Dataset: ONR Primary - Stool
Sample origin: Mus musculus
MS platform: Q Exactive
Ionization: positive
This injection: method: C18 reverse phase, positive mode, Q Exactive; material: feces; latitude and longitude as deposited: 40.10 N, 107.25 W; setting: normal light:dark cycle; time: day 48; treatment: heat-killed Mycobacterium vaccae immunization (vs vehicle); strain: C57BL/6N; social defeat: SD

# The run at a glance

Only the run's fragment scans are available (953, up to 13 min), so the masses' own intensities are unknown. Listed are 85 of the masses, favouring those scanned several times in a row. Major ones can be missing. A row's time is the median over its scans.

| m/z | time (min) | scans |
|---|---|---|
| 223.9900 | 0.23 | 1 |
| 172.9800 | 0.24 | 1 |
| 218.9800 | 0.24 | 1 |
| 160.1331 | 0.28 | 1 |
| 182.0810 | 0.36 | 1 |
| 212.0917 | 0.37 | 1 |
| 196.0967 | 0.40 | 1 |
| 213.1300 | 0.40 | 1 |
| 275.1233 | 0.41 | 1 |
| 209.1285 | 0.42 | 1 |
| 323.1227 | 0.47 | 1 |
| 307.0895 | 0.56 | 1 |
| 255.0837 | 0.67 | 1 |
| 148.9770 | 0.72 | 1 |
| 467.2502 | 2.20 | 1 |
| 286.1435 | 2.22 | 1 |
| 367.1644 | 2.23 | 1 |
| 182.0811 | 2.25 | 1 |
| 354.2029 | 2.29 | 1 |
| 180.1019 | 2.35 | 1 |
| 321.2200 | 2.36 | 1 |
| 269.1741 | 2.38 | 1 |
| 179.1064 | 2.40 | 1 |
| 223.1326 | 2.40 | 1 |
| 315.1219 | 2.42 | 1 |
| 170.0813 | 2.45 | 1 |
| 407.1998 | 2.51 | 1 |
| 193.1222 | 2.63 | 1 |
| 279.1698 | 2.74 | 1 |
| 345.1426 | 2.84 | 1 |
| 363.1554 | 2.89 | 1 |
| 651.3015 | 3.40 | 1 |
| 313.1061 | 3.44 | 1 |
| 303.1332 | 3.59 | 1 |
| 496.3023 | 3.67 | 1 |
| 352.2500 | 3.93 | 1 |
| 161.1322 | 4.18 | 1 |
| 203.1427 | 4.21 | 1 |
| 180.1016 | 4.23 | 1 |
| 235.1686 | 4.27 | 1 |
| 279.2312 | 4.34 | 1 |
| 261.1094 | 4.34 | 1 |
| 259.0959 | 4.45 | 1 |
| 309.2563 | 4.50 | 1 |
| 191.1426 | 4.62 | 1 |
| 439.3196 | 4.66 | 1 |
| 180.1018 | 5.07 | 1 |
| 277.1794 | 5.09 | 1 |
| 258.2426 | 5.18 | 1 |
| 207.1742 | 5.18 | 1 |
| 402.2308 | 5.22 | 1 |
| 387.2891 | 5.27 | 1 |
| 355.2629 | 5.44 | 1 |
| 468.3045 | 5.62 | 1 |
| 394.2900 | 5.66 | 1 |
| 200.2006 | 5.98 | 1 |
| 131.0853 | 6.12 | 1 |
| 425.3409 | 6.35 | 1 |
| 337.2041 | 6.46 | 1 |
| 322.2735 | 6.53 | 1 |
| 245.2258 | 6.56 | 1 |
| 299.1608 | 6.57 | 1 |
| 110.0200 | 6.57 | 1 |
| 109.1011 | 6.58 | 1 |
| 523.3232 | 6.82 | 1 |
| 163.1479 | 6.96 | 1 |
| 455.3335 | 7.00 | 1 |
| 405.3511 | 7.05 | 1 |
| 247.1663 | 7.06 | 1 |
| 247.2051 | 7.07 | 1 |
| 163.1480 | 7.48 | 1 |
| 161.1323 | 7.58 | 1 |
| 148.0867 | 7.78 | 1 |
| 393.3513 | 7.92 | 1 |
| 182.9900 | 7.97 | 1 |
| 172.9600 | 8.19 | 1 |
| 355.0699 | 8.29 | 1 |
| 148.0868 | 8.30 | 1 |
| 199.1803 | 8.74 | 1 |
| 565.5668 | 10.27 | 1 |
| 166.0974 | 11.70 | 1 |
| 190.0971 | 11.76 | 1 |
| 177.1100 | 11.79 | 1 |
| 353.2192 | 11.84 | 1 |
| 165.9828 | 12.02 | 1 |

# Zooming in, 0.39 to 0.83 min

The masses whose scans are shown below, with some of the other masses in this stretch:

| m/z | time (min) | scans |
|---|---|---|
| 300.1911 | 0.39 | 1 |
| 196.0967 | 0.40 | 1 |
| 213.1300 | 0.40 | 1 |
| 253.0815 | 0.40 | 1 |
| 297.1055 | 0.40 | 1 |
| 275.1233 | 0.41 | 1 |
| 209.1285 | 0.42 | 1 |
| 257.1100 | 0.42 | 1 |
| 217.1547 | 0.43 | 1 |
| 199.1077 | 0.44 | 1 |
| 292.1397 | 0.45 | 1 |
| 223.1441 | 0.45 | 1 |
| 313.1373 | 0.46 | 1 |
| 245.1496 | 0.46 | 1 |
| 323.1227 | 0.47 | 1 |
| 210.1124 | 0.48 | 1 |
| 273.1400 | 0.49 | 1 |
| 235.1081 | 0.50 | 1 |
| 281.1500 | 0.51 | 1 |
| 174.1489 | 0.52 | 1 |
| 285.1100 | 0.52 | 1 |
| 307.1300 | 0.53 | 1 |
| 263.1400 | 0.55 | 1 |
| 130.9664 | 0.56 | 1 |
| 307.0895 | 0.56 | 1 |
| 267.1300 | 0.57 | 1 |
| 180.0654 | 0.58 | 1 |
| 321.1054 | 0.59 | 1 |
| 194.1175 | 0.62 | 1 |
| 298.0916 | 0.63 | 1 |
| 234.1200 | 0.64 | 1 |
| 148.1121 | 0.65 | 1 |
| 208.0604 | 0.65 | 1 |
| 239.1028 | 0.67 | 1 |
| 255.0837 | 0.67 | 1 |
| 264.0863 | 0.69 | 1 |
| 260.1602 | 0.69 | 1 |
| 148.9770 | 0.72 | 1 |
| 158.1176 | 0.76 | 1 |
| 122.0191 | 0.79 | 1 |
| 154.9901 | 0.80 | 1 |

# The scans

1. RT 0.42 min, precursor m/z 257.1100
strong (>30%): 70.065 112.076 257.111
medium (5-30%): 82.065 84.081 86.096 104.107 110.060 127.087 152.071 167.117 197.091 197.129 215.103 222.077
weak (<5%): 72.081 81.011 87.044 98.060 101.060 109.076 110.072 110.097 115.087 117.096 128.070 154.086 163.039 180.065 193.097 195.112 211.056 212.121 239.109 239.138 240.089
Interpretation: The ion is C9H18N2NaO5+. This ion alone may not settle the call. (p = 0.92).
Fragment ions: 70.065 = C4H8N+; 82.065 = C5H8N+; 84.081 = C5H10N+; 86.096 = C5H12N+; 98.060 = C5H8NO+; 104.107 = C5H14NO+; 110.060 = C6H8NO+; 112.076 = C6H10NO+; 127.087 = C6H11N2O+; 128.070 = C6H10NO2+; 152.071 = C8H10NO2+; 154.086 = C8H12NO2+; 197.091 = C9H13N2O3+; 215.103 = C9H15N2O4+; 257.111 = precursor

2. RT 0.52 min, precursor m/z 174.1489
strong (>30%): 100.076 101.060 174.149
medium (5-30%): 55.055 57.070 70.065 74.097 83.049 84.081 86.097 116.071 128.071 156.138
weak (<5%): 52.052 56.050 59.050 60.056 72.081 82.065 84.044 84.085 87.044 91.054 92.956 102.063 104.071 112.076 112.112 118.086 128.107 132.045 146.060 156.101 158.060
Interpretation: Likely formula C9H19NO2 ([M+H]+, ion C9H20NO2+). (p = 0.96).
Fragment ions: 55.055 = C4H7+; 57.070 = C4H9+; 70.065 = C4H8N+; 74.097 = C4H12N+; 83.049 = C5H7O+; 84.081 = C5H10N+ loss of C4H10O2; 86.097 = C5H12N+ loss of C4H8O2; 100.076 = C5H10NO+ loss of C4H10O; 101.060 = C5H9O2+ loss of C4H11N; 116.071 = C5H10NO2+ loss of C4H10; 156.138 = C9H18NO+ loss of H2O; 174.149 = precursor

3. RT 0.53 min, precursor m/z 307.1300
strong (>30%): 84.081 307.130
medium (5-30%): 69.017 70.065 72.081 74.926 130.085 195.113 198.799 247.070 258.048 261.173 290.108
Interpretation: Low-mass fragments fit 84.081 C5H10N+, 72.081 C4H10N+, 70.065 C4H8N+. Commonly read as 84.081 (lysine or pipecolate immonium), 70.065 (proline immonium), though other structures fit.

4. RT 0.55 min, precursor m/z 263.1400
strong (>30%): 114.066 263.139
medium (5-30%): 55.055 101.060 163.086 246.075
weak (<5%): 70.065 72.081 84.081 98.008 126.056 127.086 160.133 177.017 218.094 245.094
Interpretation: Low-mass fragments fit 127.086 C6H11N2O+, 126.056 C6H8NO2+, 101.060 C5H9O2+, 84.081 C5H10N+, 72.081 C4H10N+, 70.065 C4H8N+, 55.055 C4H7+.

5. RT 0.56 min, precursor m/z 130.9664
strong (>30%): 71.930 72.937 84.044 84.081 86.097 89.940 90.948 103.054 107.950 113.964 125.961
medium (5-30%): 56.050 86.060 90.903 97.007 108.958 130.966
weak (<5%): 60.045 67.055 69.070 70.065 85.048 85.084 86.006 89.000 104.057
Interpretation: Likely iron adduct ion: FeC2H5NO2+. (p = 0.97)

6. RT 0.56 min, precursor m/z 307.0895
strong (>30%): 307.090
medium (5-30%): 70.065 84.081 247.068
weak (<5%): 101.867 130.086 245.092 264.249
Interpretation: Ion formula probably C12H16N2NaO6+. This scan alone may not settle the call. (p = 0.70).
Fragment ions: 70.065 = C4H8N+; 84.081 = C5H10N+; 130.086 = C6H12NO2+; 247.068 = C10H12N2NaO4+ loss of C2H4O2; 307.090 = precursor

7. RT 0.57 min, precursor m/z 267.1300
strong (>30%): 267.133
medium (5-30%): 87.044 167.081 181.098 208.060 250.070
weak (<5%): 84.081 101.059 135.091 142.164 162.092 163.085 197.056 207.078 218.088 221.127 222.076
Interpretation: Low-mass fragments fit 101.059 C5H9O2+, 87.044 C4H7O2+, 84.081 C5H10N+. Commonly read as 84.081 (lysine or pipecolate immonium), though other structures fit.

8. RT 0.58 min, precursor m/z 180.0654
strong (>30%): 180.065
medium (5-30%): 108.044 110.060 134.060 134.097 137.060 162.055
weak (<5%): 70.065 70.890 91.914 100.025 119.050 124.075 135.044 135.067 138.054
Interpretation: Likely formula C9H9NO3 ([M+H]+, ion C9H10NO3+). (p = 0.75).
Ranked candidates for C9H9NO3 [M+H]+: Adrenochrome, CN1CC(O)C2=CC(=O)C(=O)C=C21 (0.35); N-(3,4-dihydroxyphenyl)prop-2-enamide, C=CC(=O)Nc1ccc(O)c(O)c1 (0.15); N-(4-hydroxyphenyl)-2-oxopropanamide, CC(=O)C(=O)Nc1ccc(O)cc1 (0.09); N-(4-methoxyphenyl)-2-oxoacetamide, COc1ccc(NC(=O)C=O)cc1 (0.03); none of these (0.38)
Fragment ions: 108.044 = C6H6NO+ loss of C3H4O2; 110.060 = C6H8NO+ loss of C3H2O2; 119.050 = C8H7O+ loss of CH3NO2; 124.075 = C7H10NO+ loss of C2O2; 134.060 = C8H8NO+ loss of CH2O2; 135.044 = C8H7O2+ loss of CH3NO; 137.060 = C8H9O2+ loss of HNCO; 138.054 = C7H8NO2+ loss of C2H2O; 162.055 = C9H8NO2+ loss of H2O; 180.065 = precursor

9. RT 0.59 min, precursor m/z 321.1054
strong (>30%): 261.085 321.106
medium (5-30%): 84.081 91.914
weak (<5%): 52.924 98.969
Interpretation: Ion formula probably C13H18N2NaO6+. (p = 0.88).
Fragment ions: 84.081 = C5H10N+; 261.085 = C11H14N2NaO4+ loss of C2H4O2; 321.106 = precursor

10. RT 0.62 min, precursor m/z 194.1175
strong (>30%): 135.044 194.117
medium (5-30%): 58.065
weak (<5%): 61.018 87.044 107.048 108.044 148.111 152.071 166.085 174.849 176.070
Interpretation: Tentatively (4-carboxyphenyl)methyl-trimethylazanium, C[N+](C)(C)Cc1ccc(C(=O)O)cc1 (C11H16NO2, [M]+). (p = 0.56).
Ranked candidates for C11H16NO2 [M]+: (4-carboxyphenyl)methyl-trimethylazanium, C[N+](C)(C)Cc1ccc(C(=O)O)cc1 (0.56); (3-carboxyphenyl)methyl-trimethylazanium, C[N+](C)(C)Cc1cccc(C(=O)O)c1 (0.06); none of these (0.38)
Fragment ions: 58.065 = C3H8N+; 135.044 = C8H7O2+ loss of C3H9N; 148.111 = C10H14N+ loss of CH2O2; 194.117 = precursor

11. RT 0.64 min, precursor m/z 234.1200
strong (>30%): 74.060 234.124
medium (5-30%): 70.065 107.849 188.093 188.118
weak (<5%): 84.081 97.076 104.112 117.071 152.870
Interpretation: Low-mass fragments fit 97.076 C5H9N2+, 84.081 C5H10N+, 74.060 C3H8NO+, 70.065 C4H8N+. Commonly read as 70.065 (proline immonium), though other structures fit.

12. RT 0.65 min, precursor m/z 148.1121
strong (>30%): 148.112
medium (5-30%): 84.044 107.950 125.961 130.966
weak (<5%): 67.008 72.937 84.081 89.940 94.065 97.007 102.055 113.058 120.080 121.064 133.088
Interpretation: Ion formula probably C10H14N+. May be an in-source fragment.

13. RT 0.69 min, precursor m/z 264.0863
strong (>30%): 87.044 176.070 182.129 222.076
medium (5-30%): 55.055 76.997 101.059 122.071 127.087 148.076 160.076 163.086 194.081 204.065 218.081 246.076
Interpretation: Neutral losses: H2O to 246.076, C2H2O to 222.076, CH2O2 to 218.081. Low-mass fragments fit 127.087 C6H11N2O+, 122.071 C6H8N3+, 101.059 C5H9O2+, 87.044 C4H7O2+, 55.055 C4H7+.

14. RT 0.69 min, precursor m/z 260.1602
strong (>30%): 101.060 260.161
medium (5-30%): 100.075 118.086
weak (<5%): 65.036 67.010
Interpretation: Ion formula probably C11H22N3O4+. (p = 0.68). Likely class: Carboxylic acids and derivatives.
Ranked candidates for C11H21N3O4 [M+H]+: CC(CNC(=O)C(NC(N)=O)C(C)C)CC(=O)O (0.24); none of these (0.76)
Fragment ions: 100.075 = C5H10NO+; 101.060 = C5H9O2+; 118.086 = C5H12NO2+; 260.161 = precursor

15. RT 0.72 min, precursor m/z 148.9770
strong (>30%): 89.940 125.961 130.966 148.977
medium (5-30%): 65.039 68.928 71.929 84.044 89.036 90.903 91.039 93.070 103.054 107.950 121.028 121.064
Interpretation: Likely iron adduct ion: FeC2H7NO3+. (p = 0.97)

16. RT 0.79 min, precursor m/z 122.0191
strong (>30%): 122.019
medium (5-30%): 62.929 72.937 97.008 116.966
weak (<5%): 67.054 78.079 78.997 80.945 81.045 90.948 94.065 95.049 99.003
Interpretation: Not annotated.

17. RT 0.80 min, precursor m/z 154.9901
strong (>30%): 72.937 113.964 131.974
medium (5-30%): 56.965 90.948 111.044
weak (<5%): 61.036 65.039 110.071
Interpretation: Reads as inorganic or metal-containing ion. (p = 0.80)

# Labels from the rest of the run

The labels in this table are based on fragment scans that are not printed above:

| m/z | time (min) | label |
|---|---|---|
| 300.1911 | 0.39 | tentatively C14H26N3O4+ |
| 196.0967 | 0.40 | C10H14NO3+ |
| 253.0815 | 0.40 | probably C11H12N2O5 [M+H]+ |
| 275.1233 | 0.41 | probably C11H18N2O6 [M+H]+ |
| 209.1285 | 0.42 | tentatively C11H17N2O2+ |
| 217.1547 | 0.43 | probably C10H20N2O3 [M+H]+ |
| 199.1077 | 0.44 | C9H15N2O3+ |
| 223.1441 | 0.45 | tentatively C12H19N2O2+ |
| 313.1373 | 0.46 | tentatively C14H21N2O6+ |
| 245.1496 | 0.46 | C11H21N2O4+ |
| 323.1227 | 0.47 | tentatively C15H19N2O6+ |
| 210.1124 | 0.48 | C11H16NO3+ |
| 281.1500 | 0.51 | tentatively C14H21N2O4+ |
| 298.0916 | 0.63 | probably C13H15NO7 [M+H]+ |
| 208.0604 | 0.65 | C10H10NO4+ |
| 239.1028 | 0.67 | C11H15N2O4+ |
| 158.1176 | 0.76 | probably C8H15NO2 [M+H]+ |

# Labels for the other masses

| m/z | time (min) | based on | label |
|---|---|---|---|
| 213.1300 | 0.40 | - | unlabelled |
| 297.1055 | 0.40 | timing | probably [M+Na]+ of the molecule that gives 275.1233 (C11H18N2O6) |
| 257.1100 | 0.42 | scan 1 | probably C9H18N2NaO5+ |
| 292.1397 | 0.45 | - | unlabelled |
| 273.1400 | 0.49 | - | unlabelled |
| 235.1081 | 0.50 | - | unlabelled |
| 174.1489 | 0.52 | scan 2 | probably C9H19NO2 [M+H]+ |
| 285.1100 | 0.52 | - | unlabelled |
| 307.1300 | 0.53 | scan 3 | unlabelled |
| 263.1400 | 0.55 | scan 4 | unlabelled |
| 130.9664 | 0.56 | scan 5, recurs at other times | probably an iron adduct ion (perhaps background, or a peak's tail) |
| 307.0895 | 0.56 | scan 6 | tentatively C12H16N2NaO6+ |
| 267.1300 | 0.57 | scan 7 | unlabelled |
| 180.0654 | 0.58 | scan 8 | probably C9H9NO3 [M+H]+ |
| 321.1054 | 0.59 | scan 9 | tentatively C13H18N2NaO6+ |
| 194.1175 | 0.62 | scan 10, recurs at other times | tentatively (4-carboxyphenyl)methyl-trimethylazanium, C11H16NO2 [M]+, usually a lab contaminant (perhaps background, or a peak's tail) |
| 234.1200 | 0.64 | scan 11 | unlabelled |
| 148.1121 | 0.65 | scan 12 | tentatively C10H14N+ |
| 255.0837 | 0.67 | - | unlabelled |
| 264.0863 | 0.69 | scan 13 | unlabelled |
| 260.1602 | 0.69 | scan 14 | tentatively C11H22N3O4+ |
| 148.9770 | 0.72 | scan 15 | probably an iron adduct ion |
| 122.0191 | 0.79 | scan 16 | unlabelled |
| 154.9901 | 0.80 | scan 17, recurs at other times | probably an inorganic or metal-containing ion (perhaps background, or a peak's tail) |

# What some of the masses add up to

- At 0.41 min, 2 masses probably come from one molecule, C11H18N2O6: 275.1233 [M+H]+ and 297.1055 [M+Na]+.